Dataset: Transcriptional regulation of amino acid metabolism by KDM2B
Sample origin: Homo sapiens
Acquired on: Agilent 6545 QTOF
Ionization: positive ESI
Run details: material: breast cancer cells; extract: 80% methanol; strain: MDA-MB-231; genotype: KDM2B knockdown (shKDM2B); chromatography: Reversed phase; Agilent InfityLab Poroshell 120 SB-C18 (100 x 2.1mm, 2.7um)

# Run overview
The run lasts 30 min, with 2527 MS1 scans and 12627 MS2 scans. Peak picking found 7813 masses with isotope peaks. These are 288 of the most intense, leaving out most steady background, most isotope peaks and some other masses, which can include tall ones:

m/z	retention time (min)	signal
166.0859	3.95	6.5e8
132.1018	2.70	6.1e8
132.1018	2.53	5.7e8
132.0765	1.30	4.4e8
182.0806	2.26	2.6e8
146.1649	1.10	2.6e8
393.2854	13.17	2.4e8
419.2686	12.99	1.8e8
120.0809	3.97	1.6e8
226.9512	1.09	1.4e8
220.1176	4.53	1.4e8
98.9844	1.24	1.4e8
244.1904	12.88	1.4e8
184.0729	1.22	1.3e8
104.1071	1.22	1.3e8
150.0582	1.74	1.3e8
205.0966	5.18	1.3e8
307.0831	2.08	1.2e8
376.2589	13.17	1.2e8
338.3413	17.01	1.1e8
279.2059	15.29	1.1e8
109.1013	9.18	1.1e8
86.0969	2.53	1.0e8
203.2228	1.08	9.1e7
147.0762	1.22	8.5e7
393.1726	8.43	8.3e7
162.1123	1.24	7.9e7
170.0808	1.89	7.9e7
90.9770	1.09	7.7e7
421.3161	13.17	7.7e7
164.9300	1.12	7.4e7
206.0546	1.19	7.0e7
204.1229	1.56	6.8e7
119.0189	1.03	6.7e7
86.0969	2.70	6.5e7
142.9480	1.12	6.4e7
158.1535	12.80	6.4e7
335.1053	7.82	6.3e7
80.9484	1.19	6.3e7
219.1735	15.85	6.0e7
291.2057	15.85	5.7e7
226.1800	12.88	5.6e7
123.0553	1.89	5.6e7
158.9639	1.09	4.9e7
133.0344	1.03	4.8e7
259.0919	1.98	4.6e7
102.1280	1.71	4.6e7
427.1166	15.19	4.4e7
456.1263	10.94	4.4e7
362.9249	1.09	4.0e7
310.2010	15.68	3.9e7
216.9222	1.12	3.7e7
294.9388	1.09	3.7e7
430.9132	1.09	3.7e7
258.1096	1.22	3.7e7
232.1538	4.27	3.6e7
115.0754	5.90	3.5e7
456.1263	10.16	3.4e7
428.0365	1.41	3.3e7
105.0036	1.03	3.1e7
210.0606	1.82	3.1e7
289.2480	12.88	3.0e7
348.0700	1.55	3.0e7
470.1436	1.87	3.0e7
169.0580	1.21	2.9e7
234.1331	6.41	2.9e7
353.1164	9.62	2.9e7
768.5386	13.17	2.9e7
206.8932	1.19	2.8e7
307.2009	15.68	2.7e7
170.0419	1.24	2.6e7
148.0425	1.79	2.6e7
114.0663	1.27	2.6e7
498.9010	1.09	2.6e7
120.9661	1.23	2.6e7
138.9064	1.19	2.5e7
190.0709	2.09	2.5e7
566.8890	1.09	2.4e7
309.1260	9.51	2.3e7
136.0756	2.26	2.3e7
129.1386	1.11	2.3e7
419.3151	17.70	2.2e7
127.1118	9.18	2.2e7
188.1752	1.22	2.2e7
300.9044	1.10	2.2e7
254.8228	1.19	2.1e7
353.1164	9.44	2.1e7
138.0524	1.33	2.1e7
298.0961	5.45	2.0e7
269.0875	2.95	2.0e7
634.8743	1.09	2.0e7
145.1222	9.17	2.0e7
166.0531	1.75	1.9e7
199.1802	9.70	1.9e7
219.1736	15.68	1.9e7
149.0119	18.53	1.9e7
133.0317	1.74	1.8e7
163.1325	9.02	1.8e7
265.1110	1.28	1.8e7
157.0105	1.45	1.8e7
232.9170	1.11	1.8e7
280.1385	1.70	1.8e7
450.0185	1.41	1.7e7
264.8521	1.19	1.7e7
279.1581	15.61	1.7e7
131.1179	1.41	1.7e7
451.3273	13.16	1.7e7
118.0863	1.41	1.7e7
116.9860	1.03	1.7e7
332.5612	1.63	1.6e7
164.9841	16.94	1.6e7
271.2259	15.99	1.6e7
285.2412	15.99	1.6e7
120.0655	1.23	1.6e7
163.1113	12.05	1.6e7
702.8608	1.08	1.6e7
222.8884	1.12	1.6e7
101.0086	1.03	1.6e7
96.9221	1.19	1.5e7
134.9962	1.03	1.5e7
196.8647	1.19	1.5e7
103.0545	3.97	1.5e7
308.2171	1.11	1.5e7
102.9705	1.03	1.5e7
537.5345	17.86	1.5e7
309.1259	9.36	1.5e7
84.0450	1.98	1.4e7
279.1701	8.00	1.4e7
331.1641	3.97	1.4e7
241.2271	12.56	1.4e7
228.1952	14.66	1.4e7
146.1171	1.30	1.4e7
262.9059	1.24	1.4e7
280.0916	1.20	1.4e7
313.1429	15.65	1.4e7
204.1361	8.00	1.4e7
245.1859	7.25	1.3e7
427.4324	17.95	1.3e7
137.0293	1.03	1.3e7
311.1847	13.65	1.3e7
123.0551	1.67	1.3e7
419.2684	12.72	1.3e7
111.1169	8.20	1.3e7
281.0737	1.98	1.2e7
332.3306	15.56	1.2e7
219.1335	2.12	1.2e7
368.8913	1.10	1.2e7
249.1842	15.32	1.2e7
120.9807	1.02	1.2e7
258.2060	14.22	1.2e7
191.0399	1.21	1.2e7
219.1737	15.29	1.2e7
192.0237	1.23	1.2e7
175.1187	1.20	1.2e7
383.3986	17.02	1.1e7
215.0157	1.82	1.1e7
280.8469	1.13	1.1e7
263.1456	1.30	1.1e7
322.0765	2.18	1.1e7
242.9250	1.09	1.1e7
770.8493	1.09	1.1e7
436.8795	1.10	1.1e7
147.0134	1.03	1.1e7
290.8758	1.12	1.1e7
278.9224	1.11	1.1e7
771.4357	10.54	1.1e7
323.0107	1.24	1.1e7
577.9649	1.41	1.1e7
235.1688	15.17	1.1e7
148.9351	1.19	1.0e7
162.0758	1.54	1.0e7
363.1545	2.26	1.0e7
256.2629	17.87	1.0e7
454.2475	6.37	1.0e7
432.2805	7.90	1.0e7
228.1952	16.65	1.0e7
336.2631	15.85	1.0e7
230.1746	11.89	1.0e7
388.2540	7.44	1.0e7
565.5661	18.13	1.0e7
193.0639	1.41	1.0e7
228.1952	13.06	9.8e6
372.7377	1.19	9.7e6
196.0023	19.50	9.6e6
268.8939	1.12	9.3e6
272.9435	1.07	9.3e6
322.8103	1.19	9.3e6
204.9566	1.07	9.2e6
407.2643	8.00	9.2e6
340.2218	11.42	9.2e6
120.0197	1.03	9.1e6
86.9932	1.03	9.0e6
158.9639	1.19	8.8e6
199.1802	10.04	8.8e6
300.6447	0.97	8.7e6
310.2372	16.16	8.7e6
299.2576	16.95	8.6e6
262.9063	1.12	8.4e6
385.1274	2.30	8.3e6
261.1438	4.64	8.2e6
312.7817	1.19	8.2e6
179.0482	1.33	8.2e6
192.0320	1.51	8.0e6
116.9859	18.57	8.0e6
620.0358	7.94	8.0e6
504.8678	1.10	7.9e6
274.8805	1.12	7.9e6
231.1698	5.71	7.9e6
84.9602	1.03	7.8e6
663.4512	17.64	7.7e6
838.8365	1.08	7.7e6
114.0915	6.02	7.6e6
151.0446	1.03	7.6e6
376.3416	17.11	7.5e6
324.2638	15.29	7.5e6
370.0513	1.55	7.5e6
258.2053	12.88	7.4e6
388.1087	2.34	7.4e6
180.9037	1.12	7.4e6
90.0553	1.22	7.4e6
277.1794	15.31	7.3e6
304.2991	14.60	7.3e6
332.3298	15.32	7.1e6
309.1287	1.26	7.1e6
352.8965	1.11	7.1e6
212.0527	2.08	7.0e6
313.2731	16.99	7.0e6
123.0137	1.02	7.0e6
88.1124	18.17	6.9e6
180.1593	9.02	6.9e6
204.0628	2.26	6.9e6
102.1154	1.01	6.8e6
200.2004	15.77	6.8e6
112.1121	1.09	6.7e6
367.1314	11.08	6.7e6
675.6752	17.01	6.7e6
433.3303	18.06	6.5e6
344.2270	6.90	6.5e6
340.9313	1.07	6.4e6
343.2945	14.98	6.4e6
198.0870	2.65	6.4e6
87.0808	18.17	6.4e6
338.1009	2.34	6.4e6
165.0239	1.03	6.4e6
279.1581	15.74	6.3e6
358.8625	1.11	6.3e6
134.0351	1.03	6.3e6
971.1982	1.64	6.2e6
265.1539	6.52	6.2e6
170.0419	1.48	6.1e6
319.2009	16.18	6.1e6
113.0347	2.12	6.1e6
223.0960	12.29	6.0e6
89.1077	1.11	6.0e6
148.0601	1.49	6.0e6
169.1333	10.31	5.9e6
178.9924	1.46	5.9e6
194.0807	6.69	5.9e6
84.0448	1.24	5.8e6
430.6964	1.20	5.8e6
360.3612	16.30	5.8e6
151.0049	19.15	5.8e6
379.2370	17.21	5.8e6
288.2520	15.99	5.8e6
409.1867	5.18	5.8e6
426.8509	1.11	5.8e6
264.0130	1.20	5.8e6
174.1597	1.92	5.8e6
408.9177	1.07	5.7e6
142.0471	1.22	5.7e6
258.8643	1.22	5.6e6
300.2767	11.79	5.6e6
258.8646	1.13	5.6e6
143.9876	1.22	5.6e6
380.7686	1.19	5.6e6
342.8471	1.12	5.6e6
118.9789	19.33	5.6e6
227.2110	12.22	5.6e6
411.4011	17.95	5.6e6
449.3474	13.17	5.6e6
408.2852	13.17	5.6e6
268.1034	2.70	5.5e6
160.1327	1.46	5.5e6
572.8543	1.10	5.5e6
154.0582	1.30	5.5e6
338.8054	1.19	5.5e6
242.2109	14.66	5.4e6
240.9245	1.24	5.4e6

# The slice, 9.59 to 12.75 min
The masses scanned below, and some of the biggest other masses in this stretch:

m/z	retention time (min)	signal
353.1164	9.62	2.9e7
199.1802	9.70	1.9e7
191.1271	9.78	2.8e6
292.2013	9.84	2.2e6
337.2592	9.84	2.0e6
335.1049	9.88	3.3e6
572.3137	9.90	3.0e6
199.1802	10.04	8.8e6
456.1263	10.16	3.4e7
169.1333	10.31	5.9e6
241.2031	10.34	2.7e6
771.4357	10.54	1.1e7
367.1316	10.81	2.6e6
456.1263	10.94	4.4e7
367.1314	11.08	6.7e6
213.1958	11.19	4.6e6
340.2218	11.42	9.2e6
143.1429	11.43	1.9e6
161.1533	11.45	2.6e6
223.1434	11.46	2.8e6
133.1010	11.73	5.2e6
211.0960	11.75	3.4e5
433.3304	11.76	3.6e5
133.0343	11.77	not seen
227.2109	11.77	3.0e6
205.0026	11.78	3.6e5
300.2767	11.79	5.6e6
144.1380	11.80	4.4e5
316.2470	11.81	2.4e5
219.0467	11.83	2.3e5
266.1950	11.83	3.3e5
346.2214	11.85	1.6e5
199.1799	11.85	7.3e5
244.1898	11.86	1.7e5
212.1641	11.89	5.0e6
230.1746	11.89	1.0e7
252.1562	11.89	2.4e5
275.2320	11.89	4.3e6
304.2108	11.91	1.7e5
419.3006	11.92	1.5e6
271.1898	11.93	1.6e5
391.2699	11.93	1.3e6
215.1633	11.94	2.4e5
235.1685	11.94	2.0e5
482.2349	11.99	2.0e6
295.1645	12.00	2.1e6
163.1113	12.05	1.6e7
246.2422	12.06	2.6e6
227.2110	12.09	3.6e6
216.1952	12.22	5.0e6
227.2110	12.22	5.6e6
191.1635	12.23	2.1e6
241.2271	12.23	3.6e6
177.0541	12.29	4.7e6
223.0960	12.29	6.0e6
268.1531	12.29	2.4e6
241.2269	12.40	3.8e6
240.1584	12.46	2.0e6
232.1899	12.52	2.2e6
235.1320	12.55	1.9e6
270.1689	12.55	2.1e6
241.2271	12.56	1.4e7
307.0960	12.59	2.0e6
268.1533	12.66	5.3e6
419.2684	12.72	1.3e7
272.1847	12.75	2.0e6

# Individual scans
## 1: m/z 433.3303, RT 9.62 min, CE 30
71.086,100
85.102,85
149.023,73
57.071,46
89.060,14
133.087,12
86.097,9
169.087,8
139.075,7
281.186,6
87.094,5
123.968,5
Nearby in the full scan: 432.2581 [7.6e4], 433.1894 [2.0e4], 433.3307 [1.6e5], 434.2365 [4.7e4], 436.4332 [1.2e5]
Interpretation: C27H45O4+; most likely C27H44O4 as [M+H]+. No structure assigned. Class: Benzene and substituted derivatives.
Fragment ions:
- 57.071 C4H9+
- 71.086 C5H11+
- 85.102 C6H13+
- 139.075 C8H11O2+
- 149.023 C8H5O3+
- 169.087 C9H13O3+
Candidates for C27H44O4 [M+H]+, with the chance of each:
- CC(C)CCCCCCCOC(=O)c1ccccc1C(=O)OCCCCCCC(C)C: 14%
- 2-O-decyl 1-O-nonyl benzene-1,2-dicarboxylate, CCCCCCCCCCOC(=O)c1ccccc1C(=O)OCCCCCCCCC: 9%
- something else: 77%

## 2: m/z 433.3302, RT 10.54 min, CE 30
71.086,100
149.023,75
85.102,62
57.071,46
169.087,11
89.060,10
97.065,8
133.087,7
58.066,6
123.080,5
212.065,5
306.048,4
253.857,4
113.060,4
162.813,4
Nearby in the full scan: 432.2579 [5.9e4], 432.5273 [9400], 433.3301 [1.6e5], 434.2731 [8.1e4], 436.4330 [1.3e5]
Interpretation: Ion formula C27H45O4+; adduct and structure open. Class: Benzene and substituted derivatives.
Fragment ions:
- 57.071 C4H9+
- 71.086 C5H11+
- 85.102 C6H13+
- 97.065 C6H9O+
- 123.080 C8H11O+
- 149.023 C8H5O3+
- 169.087 C9H13O3+

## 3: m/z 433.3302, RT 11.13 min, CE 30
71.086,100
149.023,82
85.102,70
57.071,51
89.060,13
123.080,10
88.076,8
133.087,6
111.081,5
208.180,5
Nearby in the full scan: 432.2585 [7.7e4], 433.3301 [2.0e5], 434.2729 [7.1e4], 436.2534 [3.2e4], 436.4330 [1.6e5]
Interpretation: C27H45O4+; most likely C27H44O4 as [M+H]+. No structure assigned. Class: Benzene and substituted derivatives.
Fragment ions:
- 57.071 C4H9+
- 71.086 C5H11+
- 85.102 C6H13+
- 111.081 C7H11O+
- 123.080 C8H11O+
- 149.023 C8H5O3+
Candidates for C27H44O4 [M+H]+, with the chance of each:
- CC(C)CCCCCCCOC(=O)c1ccccc1C(=O)OCCCCCCC(C)C: 14%
- 2-O-decyl 1-O-nonyl benzene-1,2-dicarboxylate, CCCCCCCCCCOC(=O)c1ccccc1C(=O)OCCCCCCCCC: 9%
- something else: 77%

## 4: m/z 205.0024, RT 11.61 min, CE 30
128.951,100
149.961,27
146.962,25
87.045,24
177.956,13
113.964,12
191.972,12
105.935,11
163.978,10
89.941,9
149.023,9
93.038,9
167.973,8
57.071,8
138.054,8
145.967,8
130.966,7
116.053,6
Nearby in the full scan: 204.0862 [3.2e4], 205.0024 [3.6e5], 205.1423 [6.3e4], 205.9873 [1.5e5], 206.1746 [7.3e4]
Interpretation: Reads as inorganic or metal-containing ion.

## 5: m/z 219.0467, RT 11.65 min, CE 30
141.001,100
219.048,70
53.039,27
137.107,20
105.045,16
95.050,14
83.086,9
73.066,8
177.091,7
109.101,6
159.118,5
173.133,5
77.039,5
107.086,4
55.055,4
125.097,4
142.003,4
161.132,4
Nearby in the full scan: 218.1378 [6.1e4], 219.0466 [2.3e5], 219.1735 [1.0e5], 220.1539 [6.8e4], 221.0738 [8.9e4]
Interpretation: Likely Diphenylsulfone, O=S(=O)(c1ccccc1)c1ccccc1 (C12H10O2S, [M+H]+). Class: Benzene and substituted derivatives.
Fragment ions:
- 53.039 C4H5+
- 55.055 C4H7+
- 77.039 C6H5+ phenyl
- 95.050 C6H7O+
- 141.001 C6H5O2S+ (*S(=O)(=O)c1ccccc1)
- 219.048 C12H11O2S+ precursor
Candidates for C12H10O2S [M+H]+, with the chance of each:
- Diphenylsulfone, O=S(=O)(c1ccccc1)c1ccccc1: 90%
- something else: 10%

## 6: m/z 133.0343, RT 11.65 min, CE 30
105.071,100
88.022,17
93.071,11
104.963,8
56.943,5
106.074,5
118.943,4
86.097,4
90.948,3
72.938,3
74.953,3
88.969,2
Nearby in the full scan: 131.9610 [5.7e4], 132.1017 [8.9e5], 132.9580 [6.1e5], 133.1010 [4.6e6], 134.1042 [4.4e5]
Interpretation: Not annotated.

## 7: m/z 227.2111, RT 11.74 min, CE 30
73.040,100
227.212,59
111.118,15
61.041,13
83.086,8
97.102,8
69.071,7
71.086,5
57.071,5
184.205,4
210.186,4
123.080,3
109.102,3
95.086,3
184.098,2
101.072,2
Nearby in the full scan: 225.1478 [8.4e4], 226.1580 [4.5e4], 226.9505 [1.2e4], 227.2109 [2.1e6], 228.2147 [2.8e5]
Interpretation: C13H27N2O+; most likely C13H26N2O as [M+H]+. No structure assigned.
Fragment ions:
- 57.071 C4H9+
- 69.071 C5H9+
- 71.086 C5H11+
- 73.040 C2H5N2O+
- 83.086 C6H11+
- 97.102 C7H13+
- 111.118 C8H15+
- 227.212 C13H27N2O+ precursor

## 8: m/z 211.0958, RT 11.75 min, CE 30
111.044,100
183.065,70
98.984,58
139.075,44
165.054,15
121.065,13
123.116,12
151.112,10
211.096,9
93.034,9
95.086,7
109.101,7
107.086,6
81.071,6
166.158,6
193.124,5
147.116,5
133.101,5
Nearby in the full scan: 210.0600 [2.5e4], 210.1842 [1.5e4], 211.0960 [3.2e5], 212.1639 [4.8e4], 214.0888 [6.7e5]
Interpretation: C11H15O4+; most likely C11H14O4 as [M+H]+. No structure assigned. Class: Benzene and substituted derivatives.
Fragment ions:
- 81.071 C6H9+
- 93.034 C6H5O+
- 95.086 C7H11+
- 107.086 C8H11+
- 109.101 C8H13+
- 111.044 C6H7O2+
- 121.065 C8H9O+ (loss of C3H6O3)
- 123.116 C9H15+ (loss of C2O4)
- 133.101 C10H13+ (loss of CH2O4)
- 139.075 C8H11O2+ (loss of C3H4O2)
- 165.054 C9H9O3+ (loss of C2H6O)
- 183.065 C9H11O4+ (loss of C2H4)
- 211.096 C11H15O4+ precursor

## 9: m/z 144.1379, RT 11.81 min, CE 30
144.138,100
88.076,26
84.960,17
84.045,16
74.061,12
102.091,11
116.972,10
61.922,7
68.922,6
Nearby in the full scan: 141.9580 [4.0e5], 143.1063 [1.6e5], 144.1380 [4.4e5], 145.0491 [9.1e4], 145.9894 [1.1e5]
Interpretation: Ion formula C8H18NO+; adduct and structure open. This scan alone may not settle the call.

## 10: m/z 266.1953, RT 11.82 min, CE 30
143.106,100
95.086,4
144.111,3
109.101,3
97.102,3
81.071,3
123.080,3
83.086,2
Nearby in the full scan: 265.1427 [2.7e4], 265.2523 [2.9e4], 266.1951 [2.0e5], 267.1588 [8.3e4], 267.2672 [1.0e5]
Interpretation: C12H28NO5+; most likely C12H24O5 as [M+NH4]+. No structure assigned.

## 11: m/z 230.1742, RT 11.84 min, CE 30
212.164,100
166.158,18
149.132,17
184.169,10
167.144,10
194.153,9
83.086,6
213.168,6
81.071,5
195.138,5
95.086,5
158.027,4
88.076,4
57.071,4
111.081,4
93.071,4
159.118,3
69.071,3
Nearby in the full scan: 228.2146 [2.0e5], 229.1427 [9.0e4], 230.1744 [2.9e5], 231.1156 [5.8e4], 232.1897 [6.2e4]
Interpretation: C12H24NO3+; most likely C12H23NO3 as [M+H]+. No structure assigned. Class: Fatty Acyls.
Fragment ions:
- 57.071 C4H9+
- 81.071 C6H9+
- 83.086 C6H11+
- 88.076 C4H10NO+
- 95.086 C7H11+
- 111.081 C7H11O+
- 167.144 C11H19O+ (loss of CH5NO2)
- 212.164 C12H22NO2+ (loss of H2O)
Candidates for C12H23NO3 [M+H]+, with the chance of each:
- 12-amino-12-oxododecanoic acid, NC(=O)CCCCCCCCCCC(=O)O (in silico): 21%
- something else: 79%

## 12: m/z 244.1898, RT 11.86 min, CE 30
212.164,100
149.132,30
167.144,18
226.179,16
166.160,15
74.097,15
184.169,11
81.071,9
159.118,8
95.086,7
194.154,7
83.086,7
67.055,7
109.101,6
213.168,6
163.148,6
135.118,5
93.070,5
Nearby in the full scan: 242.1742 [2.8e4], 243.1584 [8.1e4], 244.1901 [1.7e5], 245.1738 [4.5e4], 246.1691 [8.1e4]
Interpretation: C13H26NO3+; most likely C13H25NO3 as [M+H]+. No structure assigned.

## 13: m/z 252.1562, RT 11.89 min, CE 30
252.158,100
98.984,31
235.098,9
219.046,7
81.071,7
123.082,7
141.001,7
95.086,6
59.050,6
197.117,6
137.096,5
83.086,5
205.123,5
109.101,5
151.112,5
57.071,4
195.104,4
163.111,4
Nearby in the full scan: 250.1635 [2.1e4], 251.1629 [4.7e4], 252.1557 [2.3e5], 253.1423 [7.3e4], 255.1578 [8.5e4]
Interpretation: Appears at about the same time as scan 11, and the two masses fit one molecule, C12H23NO3, as [M+H]+ there and [M+Na]+ here. The ion is then C12H23NNaO3+.
Fragment ions:
- 57.071 C4H9+
- 59.050 C3H7O+
- 81.071 C6H9+
- 83.086 C6H11+
- 95.086 C7H11+
- 109.101 C8H13+
- 123.082 C8H11O+
- 137.096 C9H13O+
- 151.112 C10H15O+
- 163.111 C9H16NaO+ (loss of C3H7NO2)
- 197.117 C11H17O3+
- 252.158 C12H23NNaO3+ precursor

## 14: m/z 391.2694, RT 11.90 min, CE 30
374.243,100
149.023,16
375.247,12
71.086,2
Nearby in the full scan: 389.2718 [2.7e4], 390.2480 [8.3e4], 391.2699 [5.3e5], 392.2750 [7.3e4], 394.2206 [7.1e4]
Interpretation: Tentative composition C21H35N4O3+. This ion alone may not settle the call.

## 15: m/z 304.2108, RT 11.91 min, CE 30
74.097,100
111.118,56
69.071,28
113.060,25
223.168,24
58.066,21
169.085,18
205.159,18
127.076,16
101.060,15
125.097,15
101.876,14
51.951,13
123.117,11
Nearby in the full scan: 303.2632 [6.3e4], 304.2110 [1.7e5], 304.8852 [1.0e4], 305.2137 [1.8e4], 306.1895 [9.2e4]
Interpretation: Tentative composition C15H30NO5+. This scan alone may not settle the call.
Fragment ions:
- 69.071 C5H9+
- 74.097 C4H12N+
- 101.060 C5H9O2+
- 111.118 C8H15+
- 113.060 C6H9O2+
- 123.117 C9H15+
- 125.097 C8H13O+
- 127.076 C7H11O2+
- 205.159 C14H21O+

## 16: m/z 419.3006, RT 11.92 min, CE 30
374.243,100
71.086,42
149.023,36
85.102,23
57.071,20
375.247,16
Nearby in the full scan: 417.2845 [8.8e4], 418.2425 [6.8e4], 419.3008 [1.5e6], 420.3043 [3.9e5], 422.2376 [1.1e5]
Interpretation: Small ions: 85.102 C6H13+, 71.086 C5H11+.

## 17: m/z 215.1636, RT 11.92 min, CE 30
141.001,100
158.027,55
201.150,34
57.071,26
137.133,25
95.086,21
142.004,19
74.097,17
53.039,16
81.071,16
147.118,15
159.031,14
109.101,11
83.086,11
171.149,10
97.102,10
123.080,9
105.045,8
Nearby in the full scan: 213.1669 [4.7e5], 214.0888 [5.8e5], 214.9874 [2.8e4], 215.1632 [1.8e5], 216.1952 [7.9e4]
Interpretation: C12H23O3+; most likely C12H22O3 as [M+H]+. No structure assigned. Some main peaks are unassigned, so the spectrum may be mixed.

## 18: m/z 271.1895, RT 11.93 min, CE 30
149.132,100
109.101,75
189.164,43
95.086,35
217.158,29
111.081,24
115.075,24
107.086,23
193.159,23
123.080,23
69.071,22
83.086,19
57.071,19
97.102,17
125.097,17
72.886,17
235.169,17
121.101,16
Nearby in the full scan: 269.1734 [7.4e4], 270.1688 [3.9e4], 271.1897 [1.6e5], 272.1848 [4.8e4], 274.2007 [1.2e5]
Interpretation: C15H27O4+; most likely C15H26O4 as [M+H]+. No structure assigned.
Fragment ions:
- 57.071 C4H9+
- 69.071 C5H9+
- 83.086 C6H11+
- 95.086 C7H11+
- 97.102 C7H13+
- 107.086 C8H11+
- 109.101 C8H13+
- 111.081 C7H11O+
- 115.075 C6H11O2+
- 121.101 C9H13+
- 123.080 C8H11O+
- 125.097 C8H13O+
- 189.164 C14H21+
- 193.159 C13H21O+ (loss of C2H6O3)
- 235.169 C15H23O2+ (loss of 2 H2O)

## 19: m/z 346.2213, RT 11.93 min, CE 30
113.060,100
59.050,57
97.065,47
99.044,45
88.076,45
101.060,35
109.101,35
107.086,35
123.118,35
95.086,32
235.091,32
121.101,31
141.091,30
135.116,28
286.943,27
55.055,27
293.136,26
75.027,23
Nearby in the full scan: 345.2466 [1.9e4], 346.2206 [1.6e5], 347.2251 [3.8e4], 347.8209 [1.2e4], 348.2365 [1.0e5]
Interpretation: Tentative composition C17H32NO6+.
Fragment ions:
- 55.055 C4H7+
- 59.050 C3H7O+
- 88.076 C4H10NO+
- 95.086 C7H11+
- 97.065 C6H9O+
- 99.044 C5H7O2+
- 101.060 C5H9O2+
- 107.086 C8H11+
- 109.101 C8H13+
- 113.060 C6H9O2+
- 121.101 C9H13+
- 123.118 C9H15+
- 141.091 C8H13O2+

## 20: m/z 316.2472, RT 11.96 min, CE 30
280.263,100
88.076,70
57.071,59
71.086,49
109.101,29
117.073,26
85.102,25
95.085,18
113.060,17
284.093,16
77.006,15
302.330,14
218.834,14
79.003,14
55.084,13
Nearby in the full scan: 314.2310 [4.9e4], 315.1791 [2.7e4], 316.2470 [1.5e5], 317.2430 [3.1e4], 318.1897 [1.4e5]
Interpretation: Ion formula C17H34NO4+; adduct and structure open.
Fragment ions:
- 57.071 C4H9+
- 71.086 C5H11+
- 85.102 C6H13+
- 88.076 C4H10NO+
- 95.085 C7H11+
- 109.101 C8H13+
- 113.060 C6H9O2+

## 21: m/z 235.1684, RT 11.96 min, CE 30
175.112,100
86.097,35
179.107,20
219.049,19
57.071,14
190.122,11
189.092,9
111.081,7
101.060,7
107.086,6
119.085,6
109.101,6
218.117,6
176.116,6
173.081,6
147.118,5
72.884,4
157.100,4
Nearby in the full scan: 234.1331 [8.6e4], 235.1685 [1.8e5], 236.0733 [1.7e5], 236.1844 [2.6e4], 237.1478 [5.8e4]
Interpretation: Neutral losses: C4H8 to 179.107. Small ions: 119.085 C9H11+, 111.081 C7H11O+, 109.101 C8H13+, 107.086 C8H11+, 101.060 C5H9O2+, 86.097 C5H12N+.

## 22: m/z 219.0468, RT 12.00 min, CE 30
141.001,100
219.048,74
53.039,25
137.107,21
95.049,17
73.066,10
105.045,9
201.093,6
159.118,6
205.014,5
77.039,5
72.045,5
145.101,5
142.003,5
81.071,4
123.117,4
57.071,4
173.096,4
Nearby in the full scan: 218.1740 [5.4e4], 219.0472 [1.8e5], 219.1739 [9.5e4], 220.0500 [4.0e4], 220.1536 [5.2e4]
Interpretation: Likely Diphenylsulfone, O=S(=O)(c1ccccc1)c1ccccc1 (C12H10O2S, [M+H]+).
Fragment ions:
- 53.039 C4H5+
- 77.039 C6H5+ phenyl
- 95.049 C6H7O+
- 141.001 C6H5O2S+ (*S(=O)(=O)c1ccccc1)
- 219.048 C12H11O2S+ precursor
Candidates for C12H10O2S [M+H]+, with the chance of each:
- Diphenylsulfone, O=S(=O)(c1ccccc1)c1ccccc1: 90%
- something else: 10%

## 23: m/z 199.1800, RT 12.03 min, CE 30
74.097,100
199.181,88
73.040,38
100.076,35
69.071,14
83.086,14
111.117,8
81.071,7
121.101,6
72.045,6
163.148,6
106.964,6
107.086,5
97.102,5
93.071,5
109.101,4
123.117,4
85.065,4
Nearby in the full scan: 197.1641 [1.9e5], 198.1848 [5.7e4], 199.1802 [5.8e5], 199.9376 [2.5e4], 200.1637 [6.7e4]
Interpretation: C11H23N2O+; most likely C11H22N2O as [M+H]+. No structure assigned.
Fragment ions:
- 69.071 C5H9+
- 72.045 C3H6NO+
- 73.040 C2H5N2O+
- 74.097 C4H12N+
- 81.071 C6H9+
- 83.086 C6H11+
- 85.065 C5H9O+
- 93.071 C7H9+
- 97.102 C7H13+
- 100.076 C5H10NO+ (loss of C6H13N)
- 107.086 C8H11+
- 109.101 C8H13+ (loss of C3H10N2O)
- 111.117 C8H15+ (loss of C3H8N2O)
- 121.101 C9H13+
- 123.117 C9H15+ (loss of C2H8N2O)
- 199.181 C11H23N2O+ precursor
Candidates for C11H22N2O [M+H]+, with the chance of each:
- 3-cyclohexyl-1,1-diethylurea, CCN(CC)C(=O)NC1CCCCC1: 10%
- something else: 90%

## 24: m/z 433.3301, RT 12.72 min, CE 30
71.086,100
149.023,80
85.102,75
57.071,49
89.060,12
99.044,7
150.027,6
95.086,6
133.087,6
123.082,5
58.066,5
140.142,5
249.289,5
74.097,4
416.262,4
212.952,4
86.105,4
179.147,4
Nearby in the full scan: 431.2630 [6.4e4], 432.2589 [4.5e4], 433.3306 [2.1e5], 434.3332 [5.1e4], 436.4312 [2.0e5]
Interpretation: Ion formula C27H45O4+; adduct and structure open. Class: Benzene and substituted derivatives.
Fragment ions:
- 57.071 C4H9+
- 71.086 C5H11+
- 85.102 C6H13+
- 95.086 C7H11+
- 99.044 C5H7O2+
- 123.082 C8H11O+
- 149.023 C8H5O3+

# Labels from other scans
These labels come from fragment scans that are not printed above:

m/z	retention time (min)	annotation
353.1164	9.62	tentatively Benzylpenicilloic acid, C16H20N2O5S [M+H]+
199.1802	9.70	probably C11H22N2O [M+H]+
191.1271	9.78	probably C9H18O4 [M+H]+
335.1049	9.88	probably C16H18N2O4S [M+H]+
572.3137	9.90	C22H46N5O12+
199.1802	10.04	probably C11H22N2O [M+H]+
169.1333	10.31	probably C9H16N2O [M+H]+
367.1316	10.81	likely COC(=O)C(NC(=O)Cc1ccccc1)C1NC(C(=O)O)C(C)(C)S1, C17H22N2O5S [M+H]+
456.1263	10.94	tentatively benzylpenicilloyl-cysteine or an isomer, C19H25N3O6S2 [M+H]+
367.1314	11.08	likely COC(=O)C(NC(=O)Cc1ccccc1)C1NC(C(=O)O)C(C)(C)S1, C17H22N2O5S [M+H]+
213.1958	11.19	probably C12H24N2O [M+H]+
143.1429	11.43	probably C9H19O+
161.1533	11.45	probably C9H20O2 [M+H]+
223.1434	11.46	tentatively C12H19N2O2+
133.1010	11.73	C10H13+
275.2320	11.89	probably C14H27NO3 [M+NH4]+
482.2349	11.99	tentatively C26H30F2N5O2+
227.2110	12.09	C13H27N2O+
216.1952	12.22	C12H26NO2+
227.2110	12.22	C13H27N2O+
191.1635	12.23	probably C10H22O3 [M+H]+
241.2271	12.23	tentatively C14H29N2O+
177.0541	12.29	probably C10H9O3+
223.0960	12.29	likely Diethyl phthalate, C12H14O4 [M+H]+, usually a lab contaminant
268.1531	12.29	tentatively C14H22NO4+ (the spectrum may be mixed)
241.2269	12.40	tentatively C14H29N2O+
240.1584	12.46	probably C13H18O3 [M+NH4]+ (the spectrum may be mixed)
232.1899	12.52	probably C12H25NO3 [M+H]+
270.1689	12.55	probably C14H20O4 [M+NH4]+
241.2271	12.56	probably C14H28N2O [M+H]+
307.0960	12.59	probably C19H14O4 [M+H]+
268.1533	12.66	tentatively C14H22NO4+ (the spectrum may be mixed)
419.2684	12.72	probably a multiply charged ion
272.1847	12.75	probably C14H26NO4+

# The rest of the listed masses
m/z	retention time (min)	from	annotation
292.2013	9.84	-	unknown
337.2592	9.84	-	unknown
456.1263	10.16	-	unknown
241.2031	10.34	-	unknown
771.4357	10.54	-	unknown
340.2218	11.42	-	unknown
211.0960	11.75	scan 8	probably C11H14O4 [M+H]+
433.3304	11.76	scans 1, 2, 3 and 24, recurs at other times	probably C27H44O4 [M+H]+ (perhaps background, or a peak's tail)
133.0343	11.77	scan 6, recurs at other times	unknown (perhaps background, or a peak's tail)
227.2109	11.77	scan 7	probably C13H26N2O [M+H]+
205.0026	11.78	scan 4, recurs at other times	probably an inorganic or metal-containing ion (perhaps background, or a peak's tail)
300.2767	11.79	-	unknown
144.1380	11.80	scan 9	probably C8H18NO+
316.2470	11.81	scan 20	C17H34NO4+
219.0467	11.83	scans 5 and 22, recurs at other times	likely Diphenylsulfone, C12H10O2S [M+H]+, usually a lab contaminant (perhaps background, or a peak's tail)
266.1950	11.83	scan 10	probably C12H24O5 [M+NH4]+
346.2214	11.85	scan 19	tentatively C17H32NO6+
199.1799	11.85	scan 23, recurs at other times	probably C11H22N2O [M+H]+ (perhaps background, or a peak's tail)
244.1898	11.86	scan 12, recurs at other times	probably C13H25NO3 [M+H]+ (perhaps background, or a peak's tail)
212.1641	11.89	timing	probably [M+H-H2O]+ of the molecule that gives 230.1746 (C12H23NO3)
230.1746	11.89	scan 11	probably C12H23NO3 [M+H]+
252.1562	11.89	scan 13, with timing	probably [M+Na]+ of the molecule that gives 230.1746 (C12H23NO3)
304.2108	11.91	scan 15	tentatively C15H30NO5+
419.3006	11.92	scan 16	unknown
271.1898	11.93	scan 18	probably C15H26O4 [M+H]+
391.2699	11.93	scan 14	tentatively C21H35N4O3+
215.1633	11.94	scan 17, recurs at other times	probably C12H22O3 [M+H]+ (the spectrum may be mixed) (perhaps background, or a peak's tail)
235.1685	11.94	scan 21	unknown
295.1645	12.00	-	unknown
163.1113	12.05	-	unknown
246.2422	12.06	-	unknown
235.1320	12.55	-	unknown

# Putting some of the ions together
- At 11.89 min, 3 masses probably come from one molecule, C12H23NO3: 230.1746 [M+H]+, 252.1562 [M+Na]+ and 212.1641 [M+H-H2O]+.